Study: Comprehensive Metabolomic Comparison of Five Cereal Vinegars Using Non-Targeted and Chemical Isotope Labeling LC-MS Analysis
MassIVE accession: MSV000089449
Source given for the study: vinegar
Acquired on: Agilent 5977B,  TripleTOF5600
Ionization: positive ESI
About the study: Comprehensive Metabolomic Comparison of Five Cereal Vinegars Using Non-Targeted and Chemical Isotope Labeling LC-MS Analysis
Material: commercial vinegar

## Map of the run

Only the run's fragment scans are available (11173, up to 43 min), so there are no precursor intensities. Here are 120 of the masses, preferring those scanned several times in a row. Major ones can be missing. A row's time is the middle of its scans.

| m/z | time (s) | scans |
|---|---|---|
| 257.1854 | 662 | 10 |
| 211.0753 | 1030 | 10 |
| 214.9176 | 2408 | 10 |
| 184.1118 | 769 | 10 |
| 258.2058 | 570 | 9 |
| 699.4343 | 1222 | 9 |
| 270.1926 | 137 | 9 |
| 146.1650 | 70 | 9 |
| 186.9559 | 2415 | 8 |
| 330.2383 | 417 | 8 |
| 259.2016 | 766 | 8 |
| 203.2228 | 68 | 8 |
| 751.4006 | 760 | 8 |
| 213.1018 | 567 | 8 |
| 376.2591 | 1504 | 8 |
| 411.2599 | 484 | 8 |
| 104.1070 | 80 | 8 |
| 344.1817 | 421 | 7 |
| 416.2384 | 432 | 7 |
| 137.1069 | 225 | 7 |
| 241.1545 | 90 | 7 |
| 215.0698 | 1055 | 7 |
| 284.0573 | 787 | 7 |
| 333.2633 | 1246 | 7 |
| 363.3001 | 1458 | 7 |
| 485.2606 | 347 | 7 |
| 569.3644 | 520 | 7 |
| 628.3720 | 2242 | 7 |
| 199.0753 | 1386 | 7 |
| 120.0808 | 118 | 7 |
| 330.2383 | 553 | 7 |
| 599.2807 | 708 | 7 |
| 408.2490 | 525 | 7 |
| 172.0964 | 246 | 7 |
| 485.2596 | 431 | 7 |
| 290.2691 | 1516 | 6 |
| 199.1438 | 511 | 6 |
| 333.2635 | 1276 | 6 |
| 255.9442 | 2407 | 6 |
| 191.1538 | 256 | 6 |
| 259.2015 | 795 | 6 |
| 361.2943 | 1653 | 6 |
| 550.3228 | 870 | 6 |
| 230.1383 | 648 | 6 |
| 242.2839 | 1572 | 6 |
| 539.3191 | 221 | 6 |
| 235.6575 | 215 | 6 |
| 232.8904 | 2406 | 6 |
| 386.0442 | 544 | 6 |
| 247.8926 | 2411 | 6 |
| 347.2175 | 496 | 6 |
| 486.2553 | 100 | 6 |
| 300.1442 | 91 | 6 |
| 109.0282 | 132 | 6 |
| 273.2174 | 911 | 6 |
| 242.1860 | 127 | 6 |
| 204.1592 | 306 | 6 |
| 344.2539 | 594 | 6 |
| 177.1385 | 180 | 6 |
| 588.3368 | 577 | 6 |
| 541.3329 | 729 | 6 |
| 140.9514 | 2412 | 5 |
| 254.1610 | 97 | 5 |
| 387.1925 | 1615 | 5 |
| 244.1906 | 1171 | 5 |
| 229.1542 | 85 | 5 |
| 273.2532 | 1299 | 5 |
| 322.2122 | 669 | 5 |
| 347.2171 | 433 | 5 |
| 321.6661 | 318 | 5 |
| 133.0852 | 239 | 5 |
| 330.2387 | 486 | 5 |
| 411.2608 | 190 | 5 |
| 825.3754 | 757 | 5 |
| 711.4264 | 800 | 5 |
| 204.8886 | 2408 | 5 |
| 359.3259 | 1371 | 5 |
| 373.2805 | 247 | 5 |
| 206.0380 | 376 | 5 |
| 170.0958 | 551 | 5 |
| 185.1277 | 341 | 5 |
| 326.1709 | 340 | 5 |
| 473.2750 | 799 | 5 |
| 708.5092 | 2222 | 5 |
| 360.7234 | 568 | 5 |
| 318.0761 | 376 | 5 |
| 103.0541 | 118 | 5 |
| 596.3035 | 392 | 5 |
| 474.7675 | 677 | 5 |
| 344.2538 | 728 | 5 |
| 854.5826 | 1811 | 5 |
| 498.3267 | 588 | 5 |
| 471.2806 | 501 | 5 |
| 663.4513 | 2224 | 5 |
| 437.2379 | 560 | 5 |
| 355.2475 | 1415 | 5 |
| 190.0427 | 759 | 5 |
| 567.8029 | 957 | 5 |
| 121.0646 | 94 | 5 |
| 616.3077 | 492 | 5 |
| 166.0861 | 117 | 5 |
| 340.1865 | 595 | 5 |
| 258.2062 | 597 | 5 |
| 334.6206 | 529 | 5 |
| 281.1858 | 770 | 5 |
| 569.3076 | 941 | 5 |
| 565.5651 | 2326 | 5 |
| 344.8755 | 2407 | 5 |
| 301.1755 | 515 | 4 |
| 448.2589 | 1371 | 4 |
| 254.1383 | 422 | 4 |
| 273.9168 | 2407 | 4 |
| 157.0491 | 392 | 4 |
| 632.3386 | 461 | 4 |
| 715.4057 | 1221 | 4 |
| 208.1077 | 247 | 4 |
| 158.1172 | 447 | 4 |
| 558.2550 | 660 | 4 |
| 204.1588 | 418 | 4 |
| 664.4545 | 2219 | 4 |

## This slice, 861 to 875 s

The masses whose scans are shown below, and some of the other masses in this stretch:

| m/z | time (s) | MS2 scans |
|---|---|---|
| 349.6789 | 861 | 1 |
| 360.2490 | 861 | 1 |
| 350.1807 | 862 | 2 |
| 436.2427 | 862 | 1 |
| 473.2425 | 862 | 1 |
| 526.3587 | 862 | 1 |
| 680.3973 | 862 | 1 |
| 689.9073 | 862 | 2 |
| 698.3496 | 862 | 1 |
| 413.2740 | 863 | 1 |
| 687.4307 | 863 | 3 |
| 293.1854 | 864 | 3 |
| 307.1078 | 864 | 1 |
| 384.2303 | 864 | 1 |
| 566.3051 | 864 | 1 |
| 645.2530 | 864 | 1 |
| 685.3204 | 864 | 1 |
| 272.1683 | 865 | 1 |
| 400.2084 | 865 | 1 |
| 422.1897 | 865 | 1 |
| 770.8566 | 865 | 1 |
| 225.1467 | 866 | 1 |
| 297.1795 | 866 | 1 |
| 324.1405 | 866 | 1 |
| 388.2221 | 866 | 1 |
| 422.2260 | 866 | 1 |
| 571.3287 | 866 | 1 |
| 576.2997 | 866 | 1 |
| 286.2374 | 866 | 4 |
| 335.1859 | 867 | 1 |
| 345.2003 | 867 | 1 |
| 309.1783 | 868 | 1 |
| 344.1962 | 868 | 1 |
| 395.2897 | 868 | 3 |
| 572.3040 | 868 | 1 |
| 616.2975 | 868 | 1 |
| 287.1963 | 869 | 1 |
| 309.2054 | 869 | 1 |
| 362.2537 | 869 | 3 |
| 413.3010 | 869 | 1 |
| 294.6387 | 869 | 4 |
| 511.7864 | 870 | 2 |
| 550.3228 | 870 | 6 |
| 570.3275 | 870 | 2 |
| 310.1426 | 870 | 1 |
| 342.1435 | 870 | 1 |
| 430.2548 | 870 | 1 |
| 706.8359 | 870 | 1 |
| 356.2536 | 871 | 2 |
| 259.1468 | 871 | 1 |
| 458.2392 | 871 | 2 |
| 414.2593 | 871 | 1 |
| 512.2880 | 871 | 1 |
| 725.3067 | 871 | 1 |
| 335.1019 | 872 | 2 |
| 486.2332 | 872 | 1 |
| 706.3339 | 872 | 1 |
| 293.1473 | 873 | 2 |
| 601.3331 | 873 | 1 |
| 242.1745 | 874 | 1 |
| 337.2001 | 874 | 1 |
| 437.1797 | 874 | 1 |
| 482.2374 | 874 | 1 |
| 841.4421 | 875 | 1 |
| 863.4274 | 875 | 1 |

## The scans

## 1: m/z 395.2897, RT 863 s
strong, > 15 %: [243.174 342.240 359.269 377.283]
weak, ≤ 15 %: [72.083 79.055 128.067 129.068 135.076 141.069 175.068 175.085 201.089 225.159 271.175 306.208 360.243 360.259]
Ion formula probably C22H39N2O4+. (p = 0.81).
Fragment ions:
  m/z 79.055 C6H7+
  m/z 135.076 C4H11N2O3+
  m/z 141.069 C11H9+
  m/z 201.089 C8H13N2O4+
  m/z 225.159 C12H21N2O2+
  m/z 306.208 C18H28NO3+
  m/z 359.269 C22H35N2O2+
  m/z 377.283 C22H37N2O3+

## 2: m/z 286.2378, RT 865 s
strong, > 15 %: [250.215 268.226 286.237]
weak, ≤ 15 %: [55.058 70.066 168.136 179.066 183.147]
C16H32NO3+; most likely C16H31NO3 as [M+H]+. No structure assigned. (p = 0.96).
Chance of each structure for C16H31NO3 [M+H]+:
  CC1NC(CCCCCCCCCC(=O)O)CCC1O (in silico): 0.19
  not listed: 0.81
Fragment ions:
  m/z 70.066 C4H8N+
  m/z 250.215 C16H28NO+
  m/z 268.226 C16H30NO2+
  m/z 286.237 C16H32NO3+ (precursor)

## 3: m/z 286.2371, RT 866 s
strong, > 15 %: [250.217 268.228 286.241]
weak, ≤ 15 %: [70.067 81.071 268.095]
Neutral losses: H2O to 268.228, 2 H2O to 250.217. Tentative formulas, best first: C16H32NO3+, score 0.96. The first would be C16H31NO3 as [M+H]+. Under C16H32NO3+: peaks explained: 268.228 C16H30NO2+, 250.217 C16H28NO+.

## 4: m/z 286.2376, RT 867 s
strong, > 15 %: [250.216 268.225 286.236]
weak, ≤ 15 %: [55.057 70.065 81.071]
Ion formula C16H32NO3+; adduct and structure open. A better scan would help confirm this.

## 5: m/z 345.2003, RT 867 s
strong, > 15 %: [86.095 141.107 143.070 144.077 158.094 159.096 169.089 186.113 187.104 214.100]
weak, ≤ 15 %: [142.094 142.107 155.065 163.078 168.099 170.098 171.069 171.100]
C19H26N3O3+; most likely C19H25N3O3 as [M+H]+. No structure assigned. What was isolated is the M+1 isotope of that ion. (p = 0.88)

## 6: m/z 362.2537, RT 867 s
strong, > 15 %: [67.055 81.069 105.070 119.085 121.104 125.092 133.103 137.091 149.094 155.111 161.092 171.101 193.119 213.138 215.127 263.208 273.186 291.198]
Ion formula probably C18H36NO6+.

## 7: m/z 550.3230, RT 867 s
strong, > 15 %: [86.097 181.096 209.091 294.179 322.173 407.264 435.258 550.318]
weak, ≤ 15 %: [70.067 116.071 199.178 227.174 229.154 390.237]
C27H44N5O7+; most likely C27H43N5O7 as [M+H]+. No structure assigned. (p = 0.93). Class: Polypeptides.
Chance of each structure for C27H43N5O7 [M+H]+:
  CCC(C)C(NC(=O)C1CCCN1C(=O)C1CCC(=O)N1)C(=O)NC(C(=O)N1CCCC1C(=O)O)C(C)CC (in silico): 0.11
  not listed: 0.89
Fragment ions:
  m/z 86.097 C5H12N+
  m/z 116.071 C5H10NO2+
  m/z 209.091 C10H13N2O3+
  m/z 322.173 C11H24N5O6+
  m/z 435.258 C22H35N4O5+

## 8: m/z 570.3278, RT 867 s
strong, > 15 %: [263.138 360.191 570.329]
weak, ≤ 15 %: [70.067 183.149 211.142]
C30H44N5O6+; most likely C30H43N5O6 as [M+H]+. No structure assigned. (p = 0.97). Class: Polypeptides.
Chance of each structure for C30H43N5O6 [M+H]+:
  CC(C)CC(N)C(=O)N1CCCC1C(=O)N1CCCC1C(=O)N1CCCC1C(=O)NC(Cc1ccccc1)C(=O)O: 0.24
  CCC(C)C(NC(=O)C1CCCN1)C(=O)N1CCCC1C(=O)N1CCCC1C(=O)NC(Cc1ccccc1)C(=O)O (in silico): 0.05
  CCC(C)C(N)C(=O)N1CCCC1C(=O)N1CCCC1C(=O)N1CCCC1C(=O)NC(Cc1ccccc1)C(=O)O (in silico): 0.03
  not listed: 0.68
Fragment ions:
  m/z 183.149 C10H19N2O+
  m/z 570.329 C30H44N5O6+ (precursor)

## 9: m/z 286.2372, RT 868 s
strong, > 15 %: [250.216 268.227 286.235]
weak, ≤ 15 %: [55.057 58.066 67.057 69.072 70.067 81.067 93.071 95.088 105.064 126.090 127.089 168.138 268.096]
Neutral losses: H2O to 268.227, 2 H2O to 250.216. Tentative formulas, best first: C16H32NO3+, score 0.93. The first would be C16H31NO3 as [M+H]+. Under C16H32NO3+: peaks explained: 268.227 C16H30NO2+, 250.216 C16H28NO+, 168.138 C10H18NO+, 126.090 C7H12NO+, 93.071 C7H9+.

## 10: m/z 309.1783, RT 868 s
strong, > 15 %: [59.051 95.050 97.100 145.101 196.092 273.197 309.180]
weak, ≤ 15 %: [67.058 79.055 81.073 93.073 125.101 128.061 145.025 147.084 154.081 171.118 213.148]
By mass alone: 95.050 C6H7O+, 79.055 C6H7+.

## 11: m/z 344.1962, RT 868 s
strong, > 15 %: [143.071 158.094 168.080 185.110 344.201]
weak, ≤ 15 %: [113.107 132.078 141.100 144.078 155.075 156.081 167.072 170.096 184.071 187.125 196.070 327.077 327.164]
C19H26N3O3+; most likely C19H25N3O3 as [M+H]+. No structure assigned. (p = 0.97).
Chance of each structure for C19H25N3O3 [M+H]+:
  CC(C)CC(NC(=O)C1Cc2c([nH]c3ccccc23)C(C)N1)C(=O)O (in silico): 0.08
  CCC(C)C(NC(=O)C1Cc2c([nH]c3ccccc23)C(C)N1)C(=O)O (in silico): 0.05
  not listed: 0.87
Fragment ions:
  m/z 113.107 C6H13N2+
  m/z 132.078 C4H10N3O2+
  m/z 143.071 C7H11O3+
  m/z 156.081 C11H10N+
  m/z 168.080 C12H10N+
  m/z 170.096 C12H12N+
  m/z 184.071 C7H10N3O3+
  m/z 344.201 C19H26N3O3+ (precursor)

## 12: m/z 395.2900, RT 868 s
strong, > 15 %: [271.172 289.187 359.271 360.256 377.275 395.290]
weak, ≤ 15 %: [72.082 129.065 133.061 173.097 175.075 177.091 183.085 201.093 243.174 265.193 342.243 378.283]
Ion formula probably C22H39N2O4+. A better scan would help confirm this. (p = 0.78).
Fragment ions:
  m/z 72.082 C4H10N+
  m/z 129.065 C5H9N2O2+
  m/z 133.061 C4H9N2O3+
  m/z 173.097 C12H13O+
  m/z 175.075 C11H11O2+
  m/z 177.091 C11H13O2+
  m/z 265.193 C15H25N2O2+
  m/z 342.243 C22H32NO2+
  m/z 359.271 C22H35N2O2+
  m/z 360.256 C22H34NO3+
  m/z 395.290 C22H39N2O4+ (precursor)

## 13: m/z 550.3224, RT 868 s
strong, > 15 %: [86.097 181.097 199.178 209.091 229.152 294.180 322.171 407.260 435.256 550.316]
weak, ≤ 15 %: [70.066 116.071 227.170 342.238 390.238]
C27H44N5O7+; most likely C27H43N5O7 as [M+H]+. No structure assigned. (p = 0.93). Class: Polypeptides.
Chance of each structure for C27H43N5O7 [M+H]+:
  CCC(C)C(NC(=O)C1CCCN1C(=O)C1CCC(=O)N1)C(=O)NC(C(=O)N1CCCC1C(=O)O)C(C)CC (in silico): 0.11
  not listed: 0.89
Fragment ions:
  m/z 70.066 C4H8N+
  m/z 86.097 C5H12N+
  m/z 116.071 C5H10NO2+
  m/z 181.097 C9H13N2O2+
  m/z 322.171 C11H24N5O6+
  m/z 390.238 C21H32N3O4+

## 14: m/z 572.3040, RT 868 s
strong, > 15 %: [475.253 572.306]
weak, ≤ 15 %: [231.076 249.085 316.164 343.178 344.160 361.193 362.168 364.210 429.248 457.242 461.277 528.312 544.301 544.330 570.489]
Elutes with scan 7, and the two masses fit one molecule, C27H43N5O7, as [M+H]+ there and [M+Na]+ here. The ion is then C27H43N5NaO7+.
Fragment ions:
  m/z 249.085 C10H14N2NaO4+
  m/z 457.242 C22H34N4NaO5+
  m/z 572.306 C27H43N5NaO7+ (precursor)

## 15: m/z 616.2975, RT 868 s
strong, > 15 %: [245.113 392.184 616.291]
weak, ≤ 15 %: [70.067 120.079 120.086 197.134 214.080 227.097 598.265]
C30H42N5O9+; most likely C30H41N5O9 as [M+H]+. No structure assigned. (p = 0.96). Class: Polypeptides.
Chance of each structure for C30H41N5O9 [M+H]+:
  CCC(C)C(NC(=O)C1CCC(=O)N1)C(=O)NC(Cc1ccccc1)C(=O)N1CCCC1C(=O)NC(CCC(=O)O)C(=O)O (in silico): 0.10
  CC(C)CC(NC(=O)C1CCC(=O)N1)C(=O)NC(Cc1ccccc1)C(=O)N1CCCC1C(=O)NC(CCC(=O)O)C(=O)O (in silico): 0.03
  not listed: 0.87
Fragment ions:
  m/z 245.113 C10H17N2O5+
  m/z 616.291 C30H42N5O9+ (precursor)

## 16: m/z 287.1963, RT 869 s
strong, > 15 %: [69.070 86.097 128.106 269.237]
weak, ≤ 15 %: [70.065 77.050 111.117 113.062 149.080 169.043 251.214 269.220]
By mass alone: 86.097 C5H12N+, 69.070 C5H9+. Commonly read as 86.097 (leucine or isoleucine immonium), though other structures fit.

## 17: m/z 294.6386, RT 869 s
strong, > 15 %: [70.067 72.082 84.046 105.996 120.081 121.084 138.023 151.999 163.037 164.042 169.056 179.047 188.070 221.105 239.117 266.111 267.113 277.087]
Unknown.

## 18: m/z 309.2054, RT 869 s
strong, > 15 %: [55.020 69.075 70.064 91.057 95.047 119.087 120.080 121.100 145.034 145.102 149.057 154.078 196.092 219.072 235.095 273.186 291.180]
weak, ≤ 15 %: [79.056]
Neutral losses: 2 H2O to 273.186. By mass alone: 145.102 C11H13+, 79.056 C6H7+, 70.064 C4H8N+. Commonly read as 70.064 (proline immonium), though other structures fit.

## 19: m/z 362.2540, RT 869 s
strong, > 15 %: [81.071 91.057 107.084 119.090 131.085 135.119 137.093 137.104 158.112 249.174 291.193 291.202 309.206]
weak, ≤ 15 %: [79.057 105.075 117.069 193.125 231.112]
By mass alone: 81.071 C6H9+.

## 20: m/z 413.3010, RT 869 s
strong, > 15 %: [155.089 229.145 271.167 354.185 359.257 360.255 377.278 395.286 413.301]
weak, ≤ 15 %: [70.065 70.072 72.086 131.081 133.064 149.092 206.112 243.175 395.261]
By mass alone: 149.092 C5H13N2O3+, 131.081 C5H11N2O2+, 70.065 C4H8N+.

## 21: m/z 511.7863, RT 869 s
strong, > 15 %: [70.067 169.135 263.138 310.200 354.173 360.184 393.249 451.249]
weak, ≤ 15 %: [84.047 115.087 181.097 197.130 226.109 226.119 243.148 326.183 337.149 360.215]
By mass alone: 169.135 C9H17N2O+, 115.087 C5H11N2O+.

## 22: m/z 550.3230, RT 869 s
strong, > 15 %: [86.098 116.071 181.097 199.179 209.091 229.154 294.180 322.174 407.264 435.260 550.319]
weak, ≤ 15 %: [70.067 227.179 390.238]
C27H44N5O7+; most likely C27H43N5O7 as [M+H]+. No structure assigned. (p = 0.93). Class: Polypeptides.
Chance of each structure for C27H43N5O7 [M+H]+:
  CCC(C)C(NC(=O)C1CCCN1C(=O)C1CCC(=O)N1)C(=O)NC(C(=O)N1CCCC1C(=O)O)C(C)CC (in silico): 0.11
  not listed: 0.89
Fragment ions:
  m/z 116.071 C5H10NO2+
  m/z 181.097 C9H13N2O2+
  m/z 227.179 C17H23+
  m/z 294.180 C15H24N3O3+
  m/z 407.264 C21H35N4O4+
  m/z 435.260 C22H35N4O5+
  m/z 550.319 C27H44N5O7+ (precursor)

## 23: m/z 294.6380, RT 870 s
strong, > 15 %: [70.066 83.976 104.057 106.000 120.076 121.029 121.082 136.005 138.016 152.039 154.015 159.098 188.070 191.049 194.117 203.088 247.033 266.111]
By mass alone: 70.066 C4H8N+. Commonly read as 70.066 (proline immonium), though other structures fit.

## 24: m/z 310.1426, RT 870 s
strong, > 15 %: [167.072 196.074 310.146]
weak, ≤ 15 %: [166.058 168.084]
Tentative formulas, best first: C11H24N3O5S+, score 0.09.

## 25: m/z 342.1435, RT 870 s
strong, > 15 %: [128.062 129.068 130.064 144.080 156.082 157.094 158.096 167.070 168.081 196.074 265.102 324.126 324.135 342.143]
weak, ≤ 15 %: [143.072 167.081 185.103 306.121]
Ion formula probably C18H20N3O4+. (p = 0.59).
Chance of each structure for C18H19N3O4 [M+H]+:
  COC(=O)CN1C(=O)C2Cc3c([nH]c4ccccc34)C(C)(C)N2C1=O: 0.18
  COC(=O)C(C)N1C(=O)N2CCc3c([nH]c4ccccc34)C2(C)C1=O: 0.06
  not listed: 0.76
Fragment ions:
  m/z 128.062 C10H8+•
  m/z 143.072 C7H11O3+
  m/z 144.080 C10H10N+
  m/z 156.082 C11H10N+
  m/z 158.096 C11H12N+
  m/z 167.070 C9H11O3+
  m/z 167.081 C8H11N2O2+
  m/z 168.081 C12H10N+
  m/z 196.074 C10H12O4+•
  m/z 324.135 C18H18N3O3+
  m/z 342.143 C18H20N3O4+ (precursor)

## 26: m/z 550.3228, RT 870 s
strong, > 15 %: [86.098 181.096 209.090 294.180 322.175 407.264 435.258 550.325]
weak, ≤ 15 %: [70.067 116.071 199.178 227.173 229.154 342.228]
C27H44N5O7+; most likely C27H43N5O7 as [M+H]+. No structure assigned. (p = 0.93). Class: Polypeptides.
Chance of each structure for C27H43N5O7 [M+H]+:
  CCC(C)C(NC(=O)C1CCCN1C(=O)C1CCC(=O)N1)C(=O)NC(C(=O)N1CCCC1C(=O)O)C(C)CC (in silico): 0.11
  not listed: 0.89
Fragment ions:
  m/z 86.098 C5H12N+
  m/z 116.071 C5H10NO2+
  m/z 294.180 C15H24N3O3+
  m/z 407.264 C21H35N4O4+
  m/z 435.258 C22H35N4O5+
  m/z 550.325 C27H44N5O7+ (precursor)

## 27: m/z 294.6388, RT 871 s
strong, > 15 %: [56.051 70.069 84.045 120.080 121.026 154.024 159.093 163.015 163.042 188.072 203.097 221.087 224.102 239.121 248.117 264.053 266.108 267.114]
By mass alone: 84.045 C4H6NO+, 56.051 C3H6N+. Commonly read as 84.045 (glutamate or glutamine fragment), though other structures fit.

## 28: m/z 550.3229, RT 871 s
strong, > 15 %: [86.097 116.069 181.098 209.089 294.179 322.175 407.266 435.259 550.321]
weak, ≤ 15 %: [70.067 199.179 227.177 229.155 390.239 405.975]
C27H44N5O7+; most likely C27H43N5O7 as [M+H]+. No structure assigned. (p = 0.93). Class: Polypeptides.
Chance of each structure for C27H43N5O7 [M+H]+:
  CCC(C)C(NC(=O)C1CCCN1C(=O)C1CCC(=O)N1)C(=O)NC(C(=O)N1CCCC1C(=O)O)C(C)CC (in silico): 0.11
  not listed: 0.89
Fragment ions:
  m/z 86.097 C5H12N+
  m/z 181.098 C9H13N2O2+
  m/z 227.177 C12H23N2O2+
  m/z 229.155 C11H21N2O3+
  m/z 294.179 C10H24N5O5+
  m/z 322.175 C16H24N3O4+
  m/z 407.266 C21H35N4O4+
  m/z 435.259 C22H35N4O5+
  m/z 550.321 C27H44N5O7+ (precursor)

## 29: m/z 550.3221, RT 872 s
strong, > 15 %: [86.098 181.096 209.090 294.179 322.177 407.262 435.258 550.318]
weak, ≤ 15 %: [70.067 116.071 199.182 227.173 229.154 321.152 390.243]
C27H44N5O7+; most likely C27H43N5O7 as [M+H]+. No structure assigned. (p = 0.93). Class: Polypeptides.
Chance of each structure for C27H43N5O7 [M+H]+:
  CCC(C)C(NC(=O)C1CCCN1C(=O)C1CCC(=O)N1)C(=O)NC(C(=O)N1CCCC1C(=O)O)C(C)CC (in silico): 0.11
  not listed: 0.89
Fragment ions:
  m/z 86.098 C5H12N+
  m/z 116.071 C5H10NO2+
  m/z 199.182 C11H23N2O+
  m/z 294.179 C10H24N5O5+
  m/z 322.177 C16H24N3O4+
  m/z 435.258 C22H35N4O5+
  m/z 550.318 C27H44N5O7+ (precursor)

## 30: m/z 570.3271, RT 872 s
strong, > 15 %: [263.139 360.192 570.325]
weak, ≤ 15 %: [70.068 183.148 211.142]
C30H44N5O6+; most likely C30H43N5O6 as [M+H]+. No structure assigned. (p = 0.97). Class: Polypeptides.
Chance of each structure for C30H43N5O6 [M+H]+:
  CC(C)CC(N)C(=O)N1CCCC1C(=O)N1CCCC1C(=O)N1CCCC1C(=O)NC(Cc1ccccc1)C(=O)O: 0.24
  CCC(C)C(NC(=O)C1CCCN1)C(=O)N1CCCC1C(=O)N1CCCC1C(=O)NC(Cc1ccccc1)C(=O)O (in silico): 0.05
  CCC(C)C(N)C(=O)N1CCCC1C(=O)N1CCCC1C(=O)N1CCCC1C(=O)NC(Cc1ccccc1)C(=O)O (in silico): 0.03
  not listed: 0.68
Fragment ions:
  m/z 263.139 C14H19N2O3+
  m/z 360.192 C19H26N3O4+
  m/z 570.325 C30H44N5O6+ (precursor)

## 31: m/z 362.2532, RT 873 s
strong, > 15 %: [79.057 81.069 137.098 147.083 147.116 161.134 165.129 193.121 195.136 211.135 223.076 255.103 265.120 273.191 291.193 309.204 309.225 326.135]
Ion formula probably C18H36NO6+. This spectrum alone may not be enough to confirm it.

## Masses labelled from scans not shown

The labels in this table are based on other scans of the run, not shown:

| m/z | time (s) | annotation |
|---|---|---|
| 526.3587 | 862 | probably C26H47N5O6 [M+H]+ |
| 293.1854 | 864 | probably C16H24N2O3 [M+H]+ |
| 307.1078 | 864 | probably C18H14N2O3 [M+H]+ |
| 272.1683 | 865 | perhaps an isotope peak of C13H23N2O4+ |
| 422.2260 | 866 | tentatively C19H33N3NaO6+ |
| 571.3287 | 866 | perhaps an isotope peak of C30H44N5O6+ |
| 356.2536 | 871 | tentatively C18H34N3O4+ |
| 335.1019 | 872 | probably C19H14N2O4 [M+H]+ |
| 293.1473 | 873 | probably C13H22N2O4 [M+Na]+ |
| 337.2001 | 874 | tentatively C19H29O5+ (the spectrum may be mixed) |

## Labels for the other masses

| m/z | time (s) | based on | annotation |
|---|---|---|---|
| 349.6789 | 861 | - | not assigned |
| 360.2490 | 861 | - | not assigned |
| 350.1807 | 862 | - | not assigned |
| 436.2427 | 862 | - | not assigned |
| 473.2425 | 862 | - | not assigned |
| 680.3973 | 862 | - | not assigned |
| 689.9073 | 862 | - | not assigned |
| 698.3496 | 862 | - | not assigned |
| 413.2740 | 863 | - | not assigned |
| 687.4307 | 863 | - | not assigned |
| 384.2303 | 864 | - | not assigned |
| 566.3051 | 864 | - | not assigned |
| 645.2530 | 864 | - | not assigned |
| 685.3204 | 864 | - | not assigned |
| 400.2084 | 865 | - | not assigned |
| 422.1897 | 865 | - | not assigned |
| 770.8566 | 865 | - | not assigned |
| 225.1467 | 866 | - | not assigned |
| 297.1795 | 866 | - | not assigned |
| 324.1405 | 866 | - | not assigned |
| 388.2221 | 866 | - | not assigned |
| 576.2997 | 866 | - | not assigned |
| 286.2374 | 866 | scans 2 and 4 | probably C16H31NO3 [M+H]+ |
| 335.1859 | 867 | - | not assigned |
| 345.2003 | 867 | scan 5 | perhaps an isotope peak of C19H26N3O3+ |
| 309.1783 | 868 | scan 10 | not assigned |
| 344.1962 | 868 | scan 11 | probably C19H25N3O3 [M+H]+ |
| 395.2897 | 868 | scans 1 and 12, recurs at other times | tentatively C22H39N2O4+ (perhaps background, or a peak's tail) |
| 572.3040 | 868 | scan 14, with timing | probably [M+Na]+ of the molecule that gives 550.3228 (C27H43N5O7) |
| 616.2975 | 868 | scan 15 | probably C30H41N5O9 [M+H]+ |
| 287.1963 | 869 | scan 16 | not assigned |
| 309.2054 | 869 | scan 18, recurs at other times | not assigned (perhaps background, or a peak's tail) |
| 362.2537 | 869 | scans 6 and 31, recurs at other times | tentatively C18H36NO6+ (perhaps background, or a peak's tail) |
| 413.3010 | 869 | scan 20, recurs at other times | not assigned (perhaps background, or a peak's tail) |
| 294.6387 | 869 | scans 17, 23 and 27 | not assigned |
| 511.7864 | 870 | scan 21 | not assigned |
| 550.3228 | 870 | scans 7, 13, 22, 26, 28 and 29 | probably C27H43N5O7 [M+H]+ |
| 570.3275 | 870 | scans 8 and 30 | probably C30H43N5O6 [M+H]+ |
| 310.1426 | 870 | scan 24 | not assigned |
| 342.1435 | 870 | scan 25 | tentatively C18H20N3O4+ |
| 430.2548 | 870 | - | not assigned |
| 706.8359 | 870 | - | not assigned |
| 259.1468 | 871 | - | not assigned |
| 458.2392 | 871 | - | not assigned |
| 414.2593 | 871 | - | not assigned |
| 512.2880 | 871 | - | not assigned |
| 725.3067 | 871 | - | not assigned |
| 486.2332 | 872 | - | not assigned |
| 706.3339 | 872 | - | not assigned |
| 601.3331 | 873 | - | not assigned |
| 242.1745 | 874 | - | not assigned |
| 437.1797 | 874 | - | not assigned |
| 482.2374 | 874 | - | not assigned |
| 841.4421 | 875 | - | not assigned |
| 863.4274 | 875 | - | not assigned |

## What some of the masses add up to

- At 870 s, 2 masses probably come from one molecule, C27H43N5O7: 550.3228 [M+H]+ and 572.3040 [M+Na]+.